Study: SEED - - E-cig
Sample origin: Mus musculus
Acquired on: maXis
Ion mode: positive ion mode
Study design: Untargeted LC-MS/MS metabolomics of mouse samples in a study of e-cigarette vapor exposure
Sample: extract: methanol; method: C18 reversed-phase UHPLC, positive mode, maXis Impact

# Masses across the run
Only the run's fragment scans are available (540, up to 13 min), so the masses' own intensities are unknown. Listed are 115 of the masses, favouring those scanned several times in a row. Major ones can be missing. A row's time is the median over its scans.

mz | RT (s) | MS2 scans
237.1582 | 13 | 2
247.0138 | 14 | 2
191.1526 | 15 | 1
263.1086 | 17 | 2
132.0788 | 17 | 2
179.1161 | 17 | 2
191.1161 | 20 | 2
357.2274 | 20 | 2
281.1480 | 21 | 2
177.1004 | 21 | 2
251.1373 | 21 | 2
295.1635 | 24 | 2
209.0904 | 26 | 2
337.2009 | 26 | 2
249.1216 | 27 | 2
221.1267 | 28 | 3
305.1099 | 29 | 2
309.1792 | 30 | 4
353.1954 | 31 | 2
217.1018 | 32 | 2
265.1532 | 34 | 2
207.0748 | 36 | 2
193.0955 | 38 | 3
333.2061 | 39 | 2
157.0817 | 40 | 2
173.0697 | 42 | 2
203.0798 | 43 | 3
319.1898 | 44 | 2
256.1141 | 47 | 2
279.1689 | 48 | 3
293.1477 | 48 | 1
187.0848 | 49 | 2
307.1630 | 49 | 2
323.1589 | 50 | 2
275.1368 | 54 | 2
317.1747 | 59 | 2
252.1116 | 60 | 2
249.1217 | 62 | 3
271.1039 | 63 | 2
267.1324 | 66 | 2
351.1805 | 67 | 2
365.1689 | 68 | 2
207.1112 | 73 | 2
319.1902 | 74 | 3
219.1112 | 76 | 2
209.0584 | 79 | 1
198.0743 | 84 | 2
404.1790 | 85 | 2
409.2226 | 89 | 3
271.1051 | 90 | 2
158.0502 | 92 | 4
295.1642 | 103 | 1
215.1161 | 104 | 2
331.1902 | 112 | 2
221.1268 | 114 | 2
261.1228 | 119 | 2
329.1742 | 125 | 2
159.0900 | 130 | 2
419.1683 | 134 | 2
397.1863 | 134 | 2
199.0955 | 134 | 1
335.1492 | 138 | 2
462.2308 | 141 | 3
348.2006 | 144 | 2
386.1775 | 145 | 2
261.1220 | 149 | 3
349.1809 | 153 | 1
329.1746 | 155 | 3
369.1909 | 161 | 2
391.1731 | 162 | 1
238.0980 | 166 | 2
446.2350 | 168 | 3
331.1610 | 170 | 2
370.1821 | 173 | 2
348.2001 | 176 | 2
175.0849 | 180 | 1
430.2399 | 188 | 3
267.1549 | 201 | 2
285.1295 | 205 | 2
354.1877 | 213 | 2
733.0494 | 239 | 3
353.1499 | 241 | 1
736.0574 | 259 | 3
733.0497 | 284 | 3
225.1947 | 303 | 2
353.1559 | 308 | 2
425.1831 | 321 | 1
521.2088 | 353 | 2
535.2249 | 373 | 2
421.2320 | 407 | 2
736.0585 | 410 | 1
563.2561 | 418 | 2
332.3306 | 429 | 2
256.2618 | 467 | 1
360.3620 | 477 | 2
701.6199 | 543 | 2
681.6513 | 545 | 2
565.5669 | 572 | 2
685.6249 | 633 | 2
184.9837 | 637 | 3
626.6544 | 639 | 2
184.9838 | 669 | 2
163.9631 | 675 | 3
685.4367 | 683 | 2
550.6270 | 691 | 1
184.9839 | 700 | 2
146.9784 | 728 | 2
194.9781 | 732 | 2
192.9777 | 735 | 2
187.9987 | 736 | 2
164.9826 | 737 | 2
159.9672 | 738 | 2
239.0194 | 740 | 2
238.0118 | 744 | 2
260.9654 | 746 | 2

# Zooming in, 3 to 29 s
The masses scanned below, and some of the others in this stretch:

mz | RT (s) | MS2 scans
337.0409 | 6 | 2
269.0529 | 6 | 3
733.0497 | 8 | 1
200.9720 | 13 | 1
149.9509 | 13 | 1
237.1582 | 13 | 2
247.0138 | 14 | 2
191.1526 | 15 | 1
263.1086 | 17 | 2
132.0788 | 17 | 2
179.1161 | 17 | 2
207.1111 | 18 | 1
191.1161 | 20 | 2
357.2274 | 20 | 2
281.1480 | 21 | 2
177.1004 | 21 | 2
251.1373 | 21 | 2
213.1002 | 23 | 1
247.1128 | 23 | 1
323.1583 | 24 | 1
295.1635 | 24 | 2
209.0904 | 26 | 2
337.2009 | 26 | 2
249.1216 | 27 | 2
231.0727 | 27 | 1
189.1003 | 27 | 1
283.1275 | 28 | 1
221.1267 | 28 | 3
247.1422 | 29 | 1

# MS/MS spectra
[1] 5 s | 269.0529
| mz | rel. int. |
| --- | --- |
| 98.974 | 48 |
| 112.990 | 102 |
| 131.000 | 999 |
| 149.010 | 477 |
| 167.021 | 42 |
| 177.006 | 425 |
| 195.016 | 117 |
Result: Likely metal adduct ion. (p = 0.70)

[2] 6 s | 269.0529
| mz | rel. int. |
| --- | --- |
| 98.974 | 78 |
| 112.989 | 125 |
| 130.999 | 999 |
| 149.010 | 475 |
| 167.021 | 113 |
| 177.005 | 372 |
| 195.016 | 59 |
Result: Likely metal adduct ion. (p = 0.70)

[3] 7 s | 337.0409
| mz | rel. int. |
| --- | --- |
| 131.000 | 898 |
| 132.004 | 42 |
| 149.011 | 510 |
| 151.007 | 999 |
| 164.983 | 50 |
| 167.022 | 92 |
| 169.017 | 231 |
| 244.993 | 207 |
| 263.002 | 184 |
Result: Likely metal adduct ion. (p = 0.69)

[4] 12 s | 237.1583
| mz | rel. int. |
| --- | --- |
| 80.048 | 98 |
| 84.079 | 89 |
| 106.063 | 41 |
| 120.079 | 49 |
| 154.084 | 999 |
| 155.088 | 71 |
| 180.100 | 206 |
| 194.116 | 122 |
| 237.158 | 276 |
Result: Low-mass fragments fit 154.084 C8H12NO2+, 84.079 C5H10N+, 80.048 C5H6N+.

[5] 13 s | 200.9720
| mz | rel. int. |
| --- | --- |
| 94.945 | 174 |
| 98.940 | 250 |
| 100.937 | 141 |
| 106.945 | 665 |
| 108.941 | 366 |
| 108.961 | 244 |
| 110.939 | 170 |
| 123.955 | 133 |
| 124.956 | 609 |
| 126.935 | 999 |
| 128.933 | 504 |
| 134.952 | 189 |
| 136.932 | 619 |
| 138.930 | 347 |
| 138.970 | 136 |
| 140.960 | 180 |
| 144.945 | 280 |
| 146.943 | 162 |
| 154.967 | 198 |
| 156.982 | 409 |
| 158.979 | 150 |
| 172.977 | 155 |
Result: Likely inorganic or metal-containing ion. (p = 0.80)

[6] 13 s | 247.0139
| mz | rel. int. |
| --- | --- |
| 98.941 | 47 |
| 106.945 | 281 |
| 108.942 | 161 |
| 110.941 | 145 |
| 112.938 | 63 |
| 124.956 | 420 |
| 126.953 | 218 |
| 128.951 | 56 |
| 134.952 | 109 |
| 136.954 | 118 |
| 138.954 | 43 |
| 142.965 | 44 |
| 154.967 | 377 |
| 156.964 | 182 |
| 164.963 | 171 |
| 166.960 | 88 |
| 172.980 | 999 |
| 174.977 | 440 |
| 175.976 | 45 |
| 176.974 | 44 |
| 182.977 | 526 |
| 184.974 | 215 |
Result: Likely inorganic or metal-containing ion. (p = 0.80)

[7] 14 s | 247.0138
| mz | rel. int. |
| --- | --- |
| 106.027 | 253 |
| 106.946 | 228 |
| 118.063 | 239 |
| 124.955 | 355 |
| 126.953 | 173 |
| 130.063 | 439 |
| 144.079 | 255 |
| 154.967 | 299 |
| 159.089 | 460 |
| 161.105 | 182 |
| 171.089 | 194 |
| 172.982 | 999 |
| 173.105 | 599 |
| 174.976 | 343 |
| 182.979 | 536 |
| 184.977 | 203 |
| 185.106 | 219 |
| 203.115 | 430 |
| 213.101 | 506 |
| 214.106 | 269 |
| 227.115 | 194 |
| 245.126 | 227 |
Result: Likely inorganic or metal-containing ion. A better scan would help confirm this. (p = 0.78)

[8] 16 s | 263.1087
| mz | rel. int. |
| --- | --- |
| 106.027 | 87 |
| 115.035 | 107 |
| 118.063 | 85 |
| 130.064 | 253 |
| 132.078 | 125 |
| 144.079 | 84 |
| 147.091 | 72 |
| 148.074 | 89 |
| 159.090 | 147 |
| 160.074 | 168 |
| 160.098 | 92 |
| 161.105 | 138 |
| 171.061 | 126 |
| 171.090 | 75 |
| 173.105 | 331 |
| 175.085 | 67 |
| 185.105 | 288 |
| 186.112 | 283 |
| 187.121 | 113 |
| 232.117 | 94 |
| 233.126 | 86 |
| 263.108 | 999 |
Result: Unassigned.

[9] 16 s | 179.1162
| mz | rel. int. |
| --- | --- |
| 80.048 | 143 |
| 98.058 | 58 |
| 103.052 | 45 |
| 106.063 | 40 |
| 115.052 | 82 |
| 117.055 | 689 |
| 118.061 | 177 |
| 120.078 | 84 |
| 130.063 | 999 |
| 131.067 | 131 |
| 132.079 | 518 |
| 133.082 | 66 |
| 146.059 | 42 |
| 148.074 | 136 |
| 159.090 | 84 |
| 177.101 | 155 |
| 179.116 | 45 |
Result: Composition C10H15N2O+; not identified further. (p = 1.00). Class: Pyridines and derivatives.
Peak assignments: 80.048 C5H6N+ loss of C5H9NO | 98.058 C5H8NO+ loss of C5H7N | 103.052 C8H7+ loss of C2H8N2O | 106.063 C7H8N+ loss of C3H7NO | 115.052 C9H7+ | 117.055 C8H7N+• | 120.078 C8H10N+ loss of C2H5NO | 132.079 C9H10N+ loss of CH5NO | 148.074 C9H10NO+ loss of CH5N | 179.116 precursor

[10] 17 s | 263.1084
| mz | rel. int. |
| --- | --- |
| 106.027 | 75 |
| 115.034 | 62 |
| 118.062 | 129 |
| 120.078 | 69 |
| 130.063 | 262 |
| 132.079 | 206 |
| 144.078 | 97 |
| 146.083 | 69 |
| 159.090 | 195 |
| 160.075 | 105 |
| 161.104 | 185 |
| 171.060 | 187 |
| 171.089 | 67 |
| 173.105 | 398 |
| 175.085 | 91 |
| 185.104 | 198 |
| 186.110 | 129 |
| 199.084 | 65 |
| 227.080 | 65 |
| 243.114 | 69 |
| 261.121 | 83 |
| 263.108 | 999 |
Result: No confident match or formula.

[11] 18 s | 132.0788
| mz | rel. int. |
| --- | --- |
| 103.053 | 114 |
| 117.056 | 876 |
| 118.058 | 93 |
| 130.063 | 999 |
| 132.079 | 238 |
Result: Composition C9H10N+; not identified further.

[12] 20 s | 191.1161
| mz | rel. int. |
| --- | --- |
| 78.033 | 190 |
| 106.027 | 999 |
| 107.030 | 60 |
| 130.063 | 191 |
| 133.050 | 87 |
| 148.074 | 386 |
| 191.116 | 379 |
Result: Ion C11H15N2O+, likely [M+H]+ of C11H14N2O; structure open. (p = 1.00).
Chance of each structure for C11H14N2O [M+H]+: (1-methylpyrrolidin-3-yl)-pyridin-3-ylmethanone, CN1CCC(C(=O)c2cccnc2)C1 (33%) | other (67%)
Peak assignments: 78.033 C5H4N+ | 106.027 C6H4NO+ loss of C5H11N | 148.074 C9H10NO+ loss of C2H5N | 191.116 precursor

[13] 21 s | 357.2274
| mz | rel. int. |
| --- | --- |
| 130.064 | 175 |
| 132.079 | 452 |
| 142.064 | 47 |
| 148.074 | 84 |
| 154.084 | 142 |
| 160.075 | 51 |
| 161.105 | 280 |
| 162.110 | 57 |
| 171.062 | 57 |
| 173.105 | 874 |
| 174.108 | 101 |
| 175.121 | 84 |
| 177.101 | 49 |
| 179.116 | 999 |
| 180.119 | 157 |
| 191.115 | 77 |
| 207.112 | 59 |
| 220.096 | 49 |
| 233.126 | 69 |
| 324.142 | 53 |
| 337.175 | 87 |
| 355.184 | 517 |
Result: Possibly a dimer of the ion at 179.116. Low-mass fragments fit 173.105 C11H13N2+, 148.074 C9H10NO+, 132.079 C9H10N+.

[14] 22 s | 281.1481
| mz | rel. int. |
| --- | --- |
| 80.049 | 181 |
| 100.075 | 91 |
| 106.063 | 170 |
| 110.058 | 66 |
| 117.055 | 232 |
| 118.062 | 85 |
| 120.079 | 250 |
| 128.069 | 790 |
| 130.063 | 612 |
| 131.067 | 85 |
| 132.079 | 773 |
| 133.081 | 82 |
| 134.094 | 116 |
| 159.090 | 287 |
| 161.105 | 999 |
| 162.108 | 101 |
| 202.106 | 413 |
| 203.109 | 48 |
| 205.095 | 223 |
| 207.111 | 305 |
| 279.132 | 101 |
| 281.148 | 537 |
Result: Low-mass fragments fit 161.105 C10H13N2+, 159.090 C10H11N2+, 132.079 C9H10N+, 128.069 C6H10NO2+, 120.079 C8H10N+, 110.058 C6H8NO+, 106.063 C7H8N+, 100.075 C5H10NO+, 80.049 C5H6N+.

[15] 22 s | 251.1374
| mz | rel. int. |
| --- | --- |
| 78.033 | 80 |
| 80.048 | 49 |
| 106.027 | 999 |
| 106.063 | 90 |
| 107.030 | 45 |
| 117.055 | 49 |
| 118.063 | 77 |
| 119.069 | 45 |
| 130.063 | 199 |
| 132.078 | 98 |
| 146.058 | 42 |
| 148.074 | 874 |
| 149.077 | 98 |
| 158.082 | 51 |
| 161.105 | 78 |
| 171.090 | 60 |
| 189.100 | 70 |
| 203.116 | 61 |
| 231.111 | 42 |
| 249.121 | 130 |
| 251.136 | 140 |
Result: Ion formula probably C13H19N2O3+. (p = 0.61).
Peak assignments: 78.033 C5H4N+ | 80.048 C5H6N+ | 106.027 C6H4NO+ | 106.063 C7H8N+ | 118.063 C8H8N+ | 119.069 C5H11O3+ | 132.078 C9H10N+ | 146.058 C9H8NO+ | 148.074 C9H10NO+ | 161.105 C10H13N2+ loss of C3H6O3 | 171.090 C11H11N2+ | 189.100 C11H13N2O+ loss of C2H6O2 | 203.116 C12H15N2O+ loss of CH4O2 | 251.136 precursor

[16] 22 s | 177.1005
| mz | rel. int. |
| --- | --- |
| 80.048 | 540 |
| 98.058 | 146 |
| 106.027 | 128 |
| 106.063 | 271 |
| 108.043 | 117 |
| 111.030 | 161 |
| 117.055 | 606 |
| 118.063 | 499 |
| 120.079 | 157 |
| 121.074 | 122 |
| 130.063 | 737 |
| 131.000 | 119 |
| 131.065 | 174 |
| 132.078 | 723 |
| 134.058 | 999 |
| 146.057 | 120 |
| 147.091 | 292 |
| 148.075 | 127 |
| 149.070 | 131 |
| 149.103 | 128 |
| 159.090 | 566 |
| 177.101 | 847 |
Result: Tentatively N-Formylnornicotine, O=CN1CCCC1c1cccnc1 or a related isomer (C10H12N2O, [M+H]+). (p = 0.52).
Chance of each structure for C10H12N2O [M+H]+: N-Formylnornicotine, O=CN1CCCC1c1cccnc1 (18%) | other (82%)
Peak assignments: 80.048 C5H6N+ loss of C5H7NO | 98.058 C5H8NO+ loss of C5H5N | 106.027 C6H4NO+ loss of C4H9N | 106.063 C7H8N+ loss of C3H5NO | 108.043 C6H6NO+ loss of C4H7N | 117.055 C8H7N+• | 118.063 C8H8N+ loss of C2H5NO | 120.079 C8H10N+ loss of C2H3NO | 121.074 C7H9N2+ loss of C3H4O | 134.058 C8H8NO+ loss of C2H5N | 147.091 C9H11N2+ loss of CH2O | 149.070 C8H9N2O+ loss of C2H4 | 159.090 C10H11N2+ loss of H2O | 177.101 precursor

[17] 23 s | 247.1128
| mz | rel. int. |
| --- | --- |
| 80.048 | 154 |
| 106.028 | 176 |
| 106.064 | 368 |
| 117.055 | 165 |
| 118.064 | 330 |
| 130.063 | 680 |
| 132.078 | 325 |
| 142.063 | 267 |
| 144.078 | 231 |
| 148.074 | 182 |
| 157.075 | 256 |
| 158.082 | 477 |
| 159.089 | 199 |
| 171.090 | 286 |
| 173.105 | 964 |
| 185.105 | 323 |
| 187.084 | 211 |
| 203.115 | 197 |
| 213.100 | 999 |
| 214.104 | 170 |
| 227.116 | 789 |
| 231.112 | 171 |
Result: Low-mass fragments fit 173.105 C11H13N2+, 171.090 C11H11N2+.

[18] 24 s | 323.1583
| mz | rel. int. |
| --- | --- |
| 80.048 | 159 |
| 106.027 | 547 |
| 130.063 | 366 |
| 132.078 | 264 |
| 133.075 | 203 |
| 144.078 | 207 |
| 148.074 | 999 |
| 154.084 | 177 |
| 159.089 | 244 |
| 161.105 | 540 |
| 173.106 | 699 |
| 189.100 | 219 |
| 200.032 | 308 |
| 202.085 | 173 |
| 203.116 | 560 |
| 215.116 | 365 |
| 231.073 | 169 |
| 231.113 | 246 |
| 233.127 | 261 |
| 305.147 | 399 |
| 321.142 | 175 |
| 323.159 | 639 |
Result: Mass differences fit H2O to 305.147. Low-mass fragments fit 173.106 C11H13N2+, 161.105 C10H13N2+, 154.084 C8H12NO2+, 80.048 C5H6N+. Ranked ion formulas (unconfirmed): C17H19N6O+ 0.18.

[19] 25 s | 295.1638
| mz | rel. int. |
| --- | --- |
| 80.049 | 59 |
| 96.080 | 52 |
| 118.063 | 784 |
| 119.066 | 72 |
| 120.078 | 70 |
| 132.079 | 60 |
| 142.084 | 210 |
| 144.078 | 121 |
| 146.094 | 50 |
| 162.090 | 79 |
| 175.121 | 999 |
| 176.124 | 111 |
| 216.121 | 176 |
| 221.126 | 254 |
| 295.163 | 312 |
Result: Low-mass fragments fit 132.079 C9H10N+, 118.063 C8H8N+, 96.080 C6H10N+, 80.049 C5H6N+.

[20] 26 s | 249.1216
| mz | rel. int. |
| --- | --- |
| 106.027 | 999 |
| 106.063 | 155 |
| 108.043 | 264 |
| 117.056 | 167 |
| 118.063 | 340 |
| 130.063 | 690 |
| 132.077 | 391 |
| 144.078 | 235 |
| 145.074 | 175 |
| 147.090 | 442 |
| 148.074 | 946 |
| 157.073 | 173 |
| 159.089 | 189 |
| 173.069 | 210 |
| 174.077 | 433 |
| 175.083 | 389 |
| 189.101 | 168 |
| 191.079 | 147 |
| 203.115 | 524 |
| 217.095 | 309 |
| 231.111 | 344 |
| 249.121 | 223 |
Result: Ion formula probably C13H17N2O3+. (p = 0.84).
Peak assignments: 106.027 C6H4NO+ | 108.043 C6H6NO+ | 117.056 C8H7N+• | 118.063 C8H8N+ | 145.074 C9H9N2+ | 147.090 C9H11N2+ | 148.074 C9H10NO+ | 159.089 C10H11N2+ loss of C3H6O3 | 173.069 C10H9N2O+ loss of C3H8O2 | 174.077 C10H10N2O+• | 191.079 C10H11N2O2+ loss of C3H6O | 203.115 C12H15N2O+ loss of CH2O2 | 217.095 C12H13N2O2+ loss of CH4O | 249.121 precursor

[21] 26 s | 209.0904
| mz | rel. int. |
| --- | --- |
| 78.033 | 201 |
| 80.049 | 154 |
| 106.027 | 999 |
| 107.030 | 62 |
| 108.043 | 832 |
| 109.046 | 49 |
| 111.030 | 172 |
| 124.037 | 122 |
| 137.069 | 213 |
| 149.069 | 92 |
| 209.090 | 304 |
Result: Likely 3-[methyl(pyridine-3-carbonyl)amino]propanoic acid, CN(CCC(=O)O)C(=O)c1cccnc1 (C10H12N2O3, [M+H]+). (p = 0.74).
Chance of each structure for C10H12N2O3 [M+H]+: 3-[methyl(pyridine-3-carbonyl)amino]propanoic acid, CN(CCC(=O)O)C(=O)c1cccnc1 (74%) | other (26%)
Peak assignments: 78.033 C5H4N+ (*c1cccnc1) | 80.049 C5H6N+ (*c1cccnc1) | 106.027 C6H4NO+ (*C(=O)c1cccnc1) | 108.043 C6H6NO+ (*C(=O)c1cccnc1) | 111.030 C5H5NO2+• | 124.037 C6H6NO2+ loss of C4H7NO | 137.069 C7H9N2O+ (*N(C)C(=O)c1cccnc1) | 149.069 C8H9N2O+ (*CN(C)C(=O)c1cccnc1) | 209.090 precursor

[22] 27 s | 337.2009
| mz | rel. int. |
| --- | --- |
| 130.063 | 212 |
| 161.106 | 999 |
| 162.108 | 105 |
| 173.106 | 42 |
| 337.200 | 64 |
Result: Low-mass fragments fit 161.106 C10H13N2+.

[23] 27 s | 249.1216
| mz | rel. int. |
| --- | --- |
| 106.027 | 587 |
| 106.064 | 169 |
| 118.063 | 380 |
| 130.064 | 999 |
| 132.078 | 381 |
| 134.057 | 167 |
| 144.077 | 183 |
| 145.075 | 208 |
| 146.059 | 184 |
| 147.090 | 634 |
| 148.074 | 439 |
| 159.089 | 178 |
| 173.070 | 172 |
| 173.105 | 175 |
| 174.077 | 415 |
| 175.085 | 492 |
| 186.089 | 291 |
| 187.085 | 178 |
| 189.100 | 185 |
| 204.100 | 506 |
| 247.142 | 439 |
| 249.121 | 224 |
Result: Ion formula probably C13H17N2O3+. (p = 0.84).
Peak assignments: 106.027 C6H4NO+ | 106.064 C7H8N+ | 118.063 C8H8N+ | 145.075 C9H9N2+ | 146.059 C9H8NO+ | 147.090 C9H11N2+ | 148.074 C9H10NO+ | 159.089 C10H11N2+ loss of C3H6O3 | 173.105 C11H13N2+ loss of C2H4O3 | 174.077 C10H10N2O+• | 175.085 C10H11N2O+ loss of C3H6O2 | 186.089 C12H12NO+ loss of CH5NO2 | 187.085 C11H11N2O+ loss of C2H6O2 | 189.100 C11H13N2O+ loss of C2H4O2 | 204.100 C12H14NO2+ loss of CH3NO | 249.121 precursor

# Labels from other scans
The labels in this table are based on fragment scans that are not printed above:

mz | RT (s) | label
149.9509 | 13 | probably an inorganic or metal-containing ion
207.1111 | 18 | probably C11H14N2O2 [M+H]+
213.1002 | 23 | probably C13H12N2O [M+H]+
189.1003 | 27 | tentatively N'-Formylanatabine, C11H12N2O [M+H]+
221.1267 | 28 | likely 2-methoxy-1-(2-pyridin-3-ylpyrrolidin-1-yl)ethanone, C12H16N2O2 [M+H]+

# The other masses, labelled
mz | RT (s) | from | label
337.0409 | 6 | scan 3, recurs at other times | probably a metal adduct ion (perhaps background, or a peak's tail)
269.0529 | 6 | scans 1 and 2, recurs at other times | probably a metal adduct ion (perhaps background, or a peak's tail)
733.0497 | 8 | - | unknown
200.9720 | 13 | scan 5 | probably an inorganic or metal-containing ion
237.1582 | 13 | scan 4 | unknown
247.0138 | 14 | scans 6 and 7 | probably an inorganic or metal-containing ion
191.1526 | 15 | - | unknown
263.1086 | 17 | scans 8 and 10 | unknown
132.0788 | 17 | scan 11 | probably C9H10N+
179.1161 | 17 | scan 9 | C10H15N2O+
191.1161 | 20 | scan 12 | probably C11H14N2O [M+H]+
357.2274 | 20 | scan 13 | unknown
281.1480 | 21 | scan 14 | unknown
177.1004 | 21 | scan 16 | tentatively N-Formylnornicotine or an isomer, C10H12N2O [M+H]+
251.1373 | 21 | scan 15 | tentatively C13H19N2O3+
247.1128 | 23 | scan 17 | unknown
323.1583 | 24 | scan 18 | unknown
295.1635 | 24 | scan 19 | unknown
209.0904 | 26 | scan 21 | likely 3-[methyl(pyridine-3-carbonyl)amino]propanoic acid, C10H12N2O3 [M+H]+
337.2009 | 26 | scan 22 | unknown
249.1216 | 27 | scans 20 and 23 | tentatively C13H17N2O3+
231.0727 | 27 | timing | probably [M+Na]+ of the molecule that gives 209.0904 (C10H12N2O3)
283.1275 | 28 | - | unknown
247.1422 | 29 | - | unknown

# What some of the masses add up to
- At 26 s, 2 masses probably come from one molecule, likely 3-[methyl(pyridine-3-carbonyl)amino]propanoic acid (C10H12N2O3): 209.0904 [M+H]+ and 231.0727 [M+Na]+.